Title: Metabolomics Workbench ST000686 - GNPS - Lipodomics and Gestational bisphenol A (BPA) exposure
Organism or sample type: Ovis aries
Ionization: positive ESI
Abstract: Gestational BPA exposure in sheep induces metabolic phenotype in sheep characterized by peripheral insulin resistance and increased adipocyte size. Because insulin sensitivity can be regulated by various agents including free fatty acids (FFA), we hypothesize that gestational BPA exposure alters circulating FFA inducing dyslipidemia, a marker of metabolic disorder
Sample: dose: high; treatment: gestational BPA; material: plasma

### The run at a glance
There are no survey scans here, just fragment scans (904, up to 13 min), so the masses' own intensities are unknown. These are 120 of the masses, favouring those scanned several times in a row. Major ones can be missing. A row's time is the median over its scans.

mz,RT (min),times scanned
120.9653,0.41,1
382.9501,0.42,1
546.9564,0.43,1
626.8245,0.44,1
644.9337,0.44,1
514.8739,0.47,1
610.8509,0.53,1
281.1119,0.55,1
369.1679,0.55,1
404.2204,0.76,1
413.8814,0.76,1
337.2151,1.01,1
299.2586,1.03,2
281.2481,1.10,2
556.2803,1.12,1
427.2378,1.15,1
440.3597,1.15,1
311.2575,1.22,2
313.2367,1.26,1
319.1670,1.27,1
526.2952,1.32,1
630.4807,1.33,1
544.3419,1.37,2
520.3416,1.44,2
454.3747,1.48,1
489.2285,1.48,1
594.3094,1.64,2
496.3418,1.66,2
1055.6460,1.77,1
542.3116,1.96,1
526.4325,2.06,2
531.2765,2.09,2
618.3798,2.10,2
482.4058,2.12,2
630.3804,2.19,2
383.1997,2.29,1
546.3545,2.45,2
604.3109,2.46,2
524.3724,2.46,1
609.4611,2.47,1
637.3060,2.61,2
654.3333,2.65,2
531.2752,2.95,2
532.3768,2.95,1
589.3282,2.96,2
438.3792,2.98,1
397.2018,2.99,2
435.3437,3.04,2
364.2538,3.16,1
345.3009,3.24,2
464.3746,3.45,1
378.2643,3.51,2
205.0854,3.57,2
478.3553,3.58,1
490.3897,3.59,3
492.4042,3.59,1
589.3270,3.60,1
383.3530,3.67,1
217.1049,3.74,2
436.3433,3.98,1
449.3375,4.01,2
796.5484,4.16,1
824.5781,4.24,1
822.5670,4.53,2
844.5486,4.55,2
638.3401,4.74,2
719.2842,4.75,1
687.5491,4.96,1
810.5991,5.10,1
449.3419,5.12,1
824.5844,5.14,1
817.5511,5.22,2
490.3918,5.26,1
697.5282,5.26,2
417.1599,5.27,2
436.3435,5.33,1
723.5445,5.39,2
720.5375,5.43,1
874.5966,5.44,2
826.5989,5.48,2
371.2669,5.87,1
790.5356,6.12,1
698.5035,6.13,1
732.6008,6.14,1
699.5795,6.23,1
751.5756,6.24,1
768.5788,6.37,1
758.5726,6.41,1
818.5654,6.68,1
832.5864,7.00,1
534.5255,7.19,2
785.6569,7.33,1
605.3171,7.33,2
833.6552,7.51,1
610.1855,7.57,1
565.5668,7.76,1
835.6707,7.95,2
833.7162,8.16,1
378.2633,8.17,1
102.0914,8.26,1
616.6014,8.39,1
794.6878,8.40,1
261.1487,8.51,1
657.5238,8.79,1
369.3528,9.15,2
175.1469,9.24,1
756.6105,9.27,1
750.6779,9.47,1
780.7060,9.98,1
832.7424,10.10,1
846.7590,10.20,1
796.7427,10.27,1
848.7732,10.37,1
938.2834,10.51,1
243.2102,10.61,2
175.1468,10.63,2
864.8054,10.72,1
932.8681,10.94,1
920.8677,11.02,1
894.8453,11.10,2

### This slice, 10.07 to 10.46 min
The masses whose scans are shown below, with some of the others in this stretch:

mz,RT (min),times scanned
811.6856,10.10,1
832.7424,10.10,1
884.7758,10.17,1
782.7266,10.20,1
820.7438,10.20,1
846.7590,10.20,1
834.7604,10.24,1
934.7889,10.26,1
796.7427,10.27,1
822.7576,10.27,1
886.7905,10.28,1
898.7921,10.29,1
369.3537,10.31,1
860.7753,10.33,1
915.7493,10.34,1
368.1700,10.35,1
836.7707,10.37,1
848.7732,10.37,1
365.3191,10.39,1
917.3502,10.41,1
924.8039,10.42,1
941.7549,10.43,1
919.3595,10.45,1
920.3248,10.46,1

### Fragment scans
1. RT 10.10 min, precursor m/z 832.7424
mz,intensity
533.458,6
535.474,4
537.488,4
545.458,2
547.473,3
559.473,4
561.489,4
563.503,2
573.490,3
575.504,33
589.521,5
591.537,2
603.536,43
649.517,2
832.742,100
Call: Level 3: TG 49:3 | C52H94O6 | [M+NH4]+.
Annotated peaks:
m/z 533.458 C34H61O4+
m/z 535.474 C34H63O4+
m/z 537.488 C34H65O4+
m/z 545.458 C35H61O4+
m/z 547.473 C35H63O4+
m/z 559.473 C36H63O4+
m/z 561.489 C36H65O4+
m/z 563.503 C36H67O4+
m/z 573.490 C37H65O4+
m/z 575.504 C37H67O4+
m/z 589.521 C38H69O4+
m/z 591.537 C38H71O4+
m/z 603.536 C39H71O4+
m/z 832.742 C52H98NO6+ precursor

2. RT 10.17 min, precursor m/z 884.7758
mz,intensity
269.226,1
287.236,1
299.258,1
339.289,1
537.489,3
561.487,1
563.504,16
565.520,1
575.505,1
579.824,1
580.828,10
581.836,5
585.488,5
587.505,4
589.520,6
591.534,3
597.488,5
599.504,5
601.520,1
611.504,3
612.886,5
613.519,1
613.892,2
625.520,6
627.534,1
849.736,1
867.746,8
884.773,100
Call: [M+NH4]+ of TG 53:5, C56H98O6 (rule-based lipid annotation).
Annotated peaks:
m/z 269.226 C20H29+
m/z 287.236 C20H31O+
m/z 299.258 C18H35O3+
m/z 339.289 C21H39O3+
m/z 537.489 C34H65O4+
m/z 561.487 C36H65O4+
m/z 563.504 C36H67O4+
m/z 565.520 C36H69O4+
m/z 575.505 C37H67O4+
m/z 585.488 C38H65O4+
m/z 587.505 C38H67O4+
m/z 589.520 C38H69O4+
m/z 591.534 C38H71O4+
m/z 597.488 C39H65O4+
m/z 599.504 C39H67O4+
m/z 601.520 C39H69O4+
m/z 611.504 C40H67O4+
m/z 613.519 C40H69O4+
m/z 625.520 C41H69O4+
m/z 627.534 C41H71O4+
m/z 849.736 C56H97O5+ (loss of H2O + NH3)
m/z 867.746 C56H99O6+ (loss of NH3)
m/z 884.773 C56H102NO6+ precursor

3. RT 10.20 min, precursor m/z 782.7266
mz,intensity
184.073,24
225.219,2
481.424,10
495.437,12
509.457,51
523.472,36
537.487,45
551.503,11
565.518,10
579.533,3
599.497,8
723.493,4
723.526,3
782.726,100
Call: Lipid: TG 45:0 (C48H92O6, [M+NH4]+).
Annotated peaks:
m/z 225.219 C15H29O+
m/z 481.424 C30H57O4+
m/z 495.437 C31H59O4+
m/z 509.457 C32H61O4+
m/z 523.472 C33H63O4+
m/z 537.487 C34H65O4+
m/z 551.503 C35H67O4+
m/z 565.518 C36H69O4+
m/z 579.533 C37H71O4+
m/z 782.726 C48H96NO6+ precursor

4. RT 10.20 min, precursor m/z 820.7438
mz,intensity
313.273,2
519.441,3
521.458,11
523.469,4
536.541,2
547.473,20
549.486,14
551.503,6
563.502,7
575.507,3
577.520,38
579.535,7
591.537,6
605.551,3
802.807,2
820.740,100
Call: triacylglycerol; TG 48:2; C51H94O6; [M+NH4]+.
Annotated peaks:
m/z 313.273 C19H37O3+
m/z 519.441 C33H59O4+
m/z 521.458 C33H61O4+
m/z 523.469 C33H63O4+
m/z 536.541 C35H70NO2+
m/z 547.473 C35H63O4+
m/z 549.486 C35H65O4+
m/z 551.503 C35H67O4+
m/z 563.502 C36H67O4+
m/z 575.507 C37H67O4+
m/z 577.520 C37H69O4+
m/z 579.535 C37H71O4+
m/z 591.537 C38H71O4+
m/z 605.551 C39H73O4+
m/z 820.740 C51H98NO6+ precursor

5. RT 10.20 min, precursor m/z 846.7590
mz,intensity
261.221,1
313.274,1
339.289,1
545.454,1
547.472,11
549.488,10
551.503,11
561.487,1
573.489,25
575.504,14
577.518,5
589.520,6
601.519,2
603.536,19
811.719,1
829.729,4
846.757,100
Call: Lipid: TG 50:3 (C53H96O6, [M+NH4]+).
Annotated peaks:
m/z 261.221 C18H29O+
m/z 313.274 C19H37O3+
m/z 339.289 C21H39O3+
m/z 545.454 C35H61O4+
m/z 547.472 C35H63O4+
m/z 549.488 C35H65O4+
m/z 551.503 C35H67O4+
m/z 561.487 C36H65O4+
m/z 573.489 C37H65O4+
m/z 575.504 C37H67O4+
m/z 577.518 C37H69O4+
m/z 589.520 C38H69O4+
m/z 601.519 C39H69O4+
m/z 603.536 C39H71O4+
m/z 811.719 C53H95O5+ (loss of H2O + NH3)
m/z 829.729 C53H97O6+ (loss of NH3)
m/z 846.757 C53H100NO6+ precursor

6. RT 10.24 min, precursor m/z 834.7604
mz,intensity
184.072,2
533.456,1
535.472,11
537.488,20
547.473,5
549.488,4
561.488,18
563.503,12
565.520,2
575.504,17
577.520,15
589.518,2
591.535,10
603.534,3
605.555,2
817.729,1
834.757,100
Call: [M+NH4]+ of TG 49:2, C52H96O6 (rule-based lipid annotation).
Annotated peaks:
m/z 533.456 C34H61O4+
m/z 535.472 C34H63O4+
m/z 537.488 C34H65O4+
m/z 547.473 C35H63O4+
m/z 549.488 C35H65O4+
m/z 561.488 C36H65O4+
m/z 563.503 C36H67O4+
m/z 565.520 C36H69O4+
m/z 575.504 C37H67O4+
m/z 577.520 C37H69O4+
m/z 589.518 C38H69O4+
m/z 591.535 C38H71O4+
m/z 603.534 C39H71O4+
m/z 605.555 C39H73O4+
m/z 817.729 C52H97O6+ (loss of NH3)
m/z 834.757 C52H100NO6+ precursor

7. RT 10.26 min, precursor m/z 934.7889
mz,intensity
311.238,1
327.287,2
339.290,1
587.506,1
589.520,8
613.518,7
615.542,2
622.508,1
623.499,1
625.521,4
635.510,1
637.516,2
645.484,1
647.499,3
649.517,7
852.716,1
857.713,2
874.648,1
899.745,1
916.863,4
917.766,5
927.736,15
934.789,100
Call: [M+NH4]+ of TG 57:8, C60H100O6 (rule-based lipid annotation). Only the total of carbons and double bonds is known.
Annotated peaks:
m/z 311.238 C22H31O+
m/z 327.287 C20H39O3+
m/z 339.290 C21H39O3+
m/z 587.506 C38H67O4+
m/z 589.520 C38H69O4+
m/z 613.518 C40H69O4+
m/z 622.508 C37H68NO6+
m/z 623.499 C41H67O4+
m/z 625.521 C41H69O4+
m/z 637.516 C42H69O4+
m/z 647.499 C43H67O4+
m/z 649.517 C43H69O4+
m/z 852.716 C58H94NO3+
m/z 899.745 C60H99O5+ (loss of H2O + NH3)
m/z 917.766 C60H101O6+ (loss of NH3)
m/z 934.789 C60H104NO6+ precursor

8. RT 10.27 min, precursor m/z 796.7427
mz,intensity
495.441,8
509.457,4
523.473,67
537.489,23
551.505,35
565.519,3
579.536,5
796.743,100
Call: Lipid: TG 46:0 (C49H94O6, [M+NH4]+).
Annotated peaks:
m/z 495.441 C31H59O4+
m/z 509.457 C32H61O4+
m/z 523.473 C33H63O4+
m/z 537.489 C34H65O4+
m/z 551.505 C35H67O4+
m/z 565.519 C36H69O4+
m/z 579.536 C37H71O4+
m/z 796.743 C49H98NO6+ precursor

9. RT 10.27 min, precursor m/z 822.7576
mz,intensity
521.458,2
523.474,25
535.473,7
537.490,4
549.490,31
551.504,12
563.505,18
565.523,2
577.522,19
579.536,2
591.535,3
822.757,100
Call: triacylglycerol; TG 48:1; C51H96O6; [M+NH4]+.
Annotated peaks:
m/z 521.458 C33H61O4+
m/z 523.474 C33H63O4+
m/z 535.473 C34H63O4+
m/z 537.490 C34H65O4+
m/z 549.490 C35H65O4+
m/z 551.504 C35H67O4+
m/z 563.505 C36H67O4+
m/z 565.523 C36H69O4+
m/z 577.522 C37H69O4+
m/z 579.536 C37H71O4+
m/z 591.535 C38H71O4+
m/z 822.757 C51H100NO6+ precursor

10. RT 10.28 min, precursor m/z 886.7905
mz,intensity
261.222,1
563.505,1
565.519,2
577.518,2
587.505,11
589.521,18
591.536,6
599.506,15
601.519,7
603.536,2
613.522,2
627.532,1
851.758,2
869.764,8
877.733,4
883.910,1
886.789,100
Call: Level 3: TG 53:4 | C56H100O6 | [M+NH4]+. Only the total of carbons and double bonds is known.
Annotated peaks:
m/z 261.222 C18H29O+
m/z 563.505 C36H67O4+
m/z 565.519 C36H69O4+
m/z 577.518 C37H69O4+
m/z 587.505 C38H67O4+
m/z 589.521 C38H69O4+
m/z 591.536 C38H71O4+
m/z 599.506 C39H67O4+
m/z 601.519 C39H69O4+
m/z 603.536 C39H71O4+
m/z 613.522 C40H69O4+
m/z 627.532 C41H71O4+
m/z 869.764 C56H101O6+ (loss of NH3)
m/z 886.789 C56H104NO6+ precursor

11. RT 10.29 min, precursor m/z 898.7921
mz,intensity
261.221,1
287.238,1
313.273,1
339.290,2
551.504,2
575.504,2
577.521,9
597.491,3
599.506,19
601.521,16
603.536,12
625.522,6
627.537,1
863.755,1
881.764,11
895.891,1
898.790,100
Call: [M+NH4]+ of TG 54:5, C57H100O6 (rule-based lipid annotation).
Annotated peaks:
m/z 261.221 C18H29O+
m/z 287.238 C20H31O+
m/z 313.273 C19H37O3+
m/z 339.290 C21H39O3+
m/z 551.504 C35H67O4+
m/z 575.504 C37H67O4+
m/z 577.521 C37H69O4+
m/z 597.491 C39H65O4+
m/z 599.506 C39H67O4+
m/z 601.521 C39H69O4+
m/z 603.536 C39H71O4+
m/z 625.522 C41H69O4+
m/z 627.537 C41H71O4+
m/z 863.755 C57H99O5+ (loss of H2O + NH3)
m/z 881.764 C57H101O6+ (loss of NH3)
m/z 898.790 C57H104NO6+ precursor

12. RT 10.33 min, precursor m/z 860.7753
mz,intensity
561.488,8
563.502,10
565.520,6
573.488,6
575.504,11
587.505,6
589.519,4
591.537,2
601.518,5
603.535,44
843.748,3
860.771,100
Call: [M+NH4]+ of TG 51:3, C54H98O6 (rule-based lipid annotation).
Annotated peaks:
m/z 561.488 C36H65O4+
m/z 563.502 C36H67O4+
m/z 565.520 C36H69O4+
m/z 573.488 C37H65O4+
m/z 575.504 C37H67O4+
m/z 587.505 C38H67O4+
m/z 589.519 C38H69O4+
m/z 591.537 C38H71O4+
m/z 601.518 C39H69O4+
m/z 603.535 C39H71O4+
m/z 843.748 C54H99O6+ (loss of NH3)
m/z 860.771 C54H102NO6+ precursor

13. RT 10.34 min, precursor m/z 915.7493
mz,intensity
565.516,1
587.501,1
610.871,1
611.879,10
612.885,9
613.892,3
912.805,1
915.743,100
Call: Ion formula C58H100NaO6+; adduct and structure open. Another ion of the same compound would help confirm this.

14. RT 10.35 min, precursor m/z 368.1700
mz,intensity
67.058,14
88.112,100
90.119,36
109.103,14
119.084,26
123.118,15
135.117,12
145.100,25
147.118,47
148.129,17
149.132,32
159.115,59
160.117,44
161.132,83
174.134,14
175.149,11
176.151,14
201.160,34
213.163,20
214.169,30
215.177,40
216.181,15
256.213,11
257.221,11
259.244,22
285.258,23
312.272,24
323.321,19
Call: Fragments with one fitting formula: 147.118 C11H15+, 135.117 C10H15+, 123.118 C9H15+, 88.112 C5H14N+.

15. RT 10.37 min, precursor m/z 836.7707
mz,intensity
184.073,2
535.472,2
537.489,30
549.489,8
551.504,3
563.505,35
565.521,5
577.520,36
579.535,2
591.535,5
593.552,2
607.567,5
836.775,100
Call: Level 3: TG 49:1 | C52H98O6 | [M+NH4]+.
Annotated peaks:
m/z 535.472 C34H63O4+
m/z 537.489 C34H65O4+
m/z 549.489 C35H65O4+
m/z 551.504 C35H67O4+
m/z 563.505 C36H67O4+
m/z 565.521 C36H69O4+
m/z 577.520 C37H69O4+
m/z 579.535 C37H71O4+
m/z 591.535 C38H71O4+
m/z 593.552 C38H73O4+
m/z 607.567 C39H75O4+
m/z 836.775 C52H102NO6+ precursor

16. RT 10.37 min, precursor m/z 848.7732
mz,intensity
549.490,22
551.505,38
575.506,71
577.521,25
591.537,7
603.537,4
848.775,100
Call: Level 3: TG 50:2 | C53H98O6 | [M+NH4]+.
Annotated peaks:
m/z 549.490 C35H65O4+
m/z 551.505 C35H67O4+
m/z 575.506 C37H67O4+
m/z 577.521 C37H69O4+
m/z 591.537 C38H71O4+
m/z 603.537 C39H71O4+
m/z 848.775 C53H102NO6+ precursor

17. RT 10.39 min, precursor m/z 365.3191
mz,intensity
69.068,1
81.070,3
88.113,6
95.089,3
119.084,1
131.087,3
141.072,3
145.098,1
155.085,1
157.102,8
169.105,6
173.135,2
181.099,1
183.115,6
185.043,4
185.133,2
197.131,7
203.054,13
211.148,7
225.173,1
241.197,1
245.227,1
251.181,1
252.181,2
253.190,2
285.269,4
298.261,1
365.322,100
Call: Fragments with one fitting formula: 155.085 C12H11+, 88.113 C5H14N+, 81.070 C6H9+, 69.068 C5H9+.

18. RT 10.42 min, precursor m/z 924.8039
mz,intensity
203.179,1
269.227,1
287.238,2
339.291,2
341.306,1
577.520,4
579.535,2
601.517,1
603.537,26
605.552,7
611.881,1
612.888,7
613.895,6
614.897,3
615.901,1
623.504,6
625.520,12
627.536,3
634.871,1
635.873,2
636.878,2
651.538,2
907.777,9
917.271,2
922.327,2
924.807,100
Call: Level 3: TG 56:6 | C59H102O6 | [M+NH4]+.
Annotated peaks:
m/z 203.179 C15H23+
m/z 269.227 C20H29+
m/z 287.238 C20H31O+
m/z 339.291 C21H39O3+
m/z 341.306 C21H41O3+
m/z 577.520 C37H69O4+
m/z 579.535 C37H71O4+
m/z 601.517 C39H69O4+
m/z 603.537 C39H71O4+
m/z 605.552 C39H73O4+
m/z 623.504 C41H67O4+
m/z 625.520 C41H69O4+
m/z 627.536 C41H71O4+
m/z 651.538 C43H71O4+
m/z 907.777 C59H103O6+ (loss of NH3)
m/z 924.807 C59H106NO6+ precursor

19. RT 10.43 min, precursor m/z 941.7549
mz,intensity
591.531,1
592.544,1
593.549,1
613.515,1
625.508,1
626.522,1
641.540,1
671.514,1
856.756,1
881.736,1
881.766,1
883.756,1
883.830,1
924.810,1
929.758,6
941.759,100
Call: Ion formula probably C60H102NaO6+.
Annotated peaks:
m/z 881.736 C58H98NaO4+ (loss of C2H4O2)
m/z 941.759 C60H102NaO6+ precursor

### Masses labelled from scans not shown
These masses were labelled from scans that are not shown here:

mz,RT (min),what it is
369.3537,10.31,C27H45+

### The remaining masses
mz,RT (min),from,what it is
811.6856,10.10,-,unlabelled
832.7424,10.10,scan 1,"TG 49:3, C52H94O6 [M+NH4]+"
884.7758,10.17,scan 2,"TG 53:5, C56H98O6 [M+NH4]+"
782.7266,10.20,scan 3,"TG 45:0, C48H92O6 [M+NH4]+"
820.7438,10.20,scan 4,"TG 48:2, C51H94O6 [M+NH4]+"
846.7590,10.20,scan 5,"TG 50:3, C53H96O6 [M+NH4]+"
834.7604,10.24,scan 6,"TG 49:2, C52H96O6 [M+NH4]+"
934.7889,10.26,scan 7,"TG 57:8, C60H100O6 [M+NH4]+"
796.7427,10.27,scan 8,"TG 46:0, C49H94O6 [M+NH4]+"
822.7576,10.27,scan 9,"TG 48:1, C51H96O6 [M+NH4]+"
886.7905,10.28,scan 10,"TG 53:4, C56H100O6 [M+NH4]+"
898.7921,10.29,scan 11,"TG 54:5, C57H100O6 [M+NH4]+"
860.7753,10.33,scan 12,"TG 51:3, C54H98O6 [M+NH4]+"
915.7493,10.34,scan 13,probably C58H100NaO6+
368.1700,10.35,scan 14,unlabelled
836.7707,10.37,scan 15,"TG 49:1, C52H98O6 [M+NH4]+"
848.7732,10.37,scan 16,"TG 50:2, C53H98O6 [M+NH4]+"
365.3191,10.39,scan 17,unlabelled
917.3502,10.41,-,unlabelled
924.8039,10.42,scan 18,"TG 56:6, C59H102O6 [M+NH4]+"
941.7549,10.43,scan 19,tentatively C60H102NaO6+
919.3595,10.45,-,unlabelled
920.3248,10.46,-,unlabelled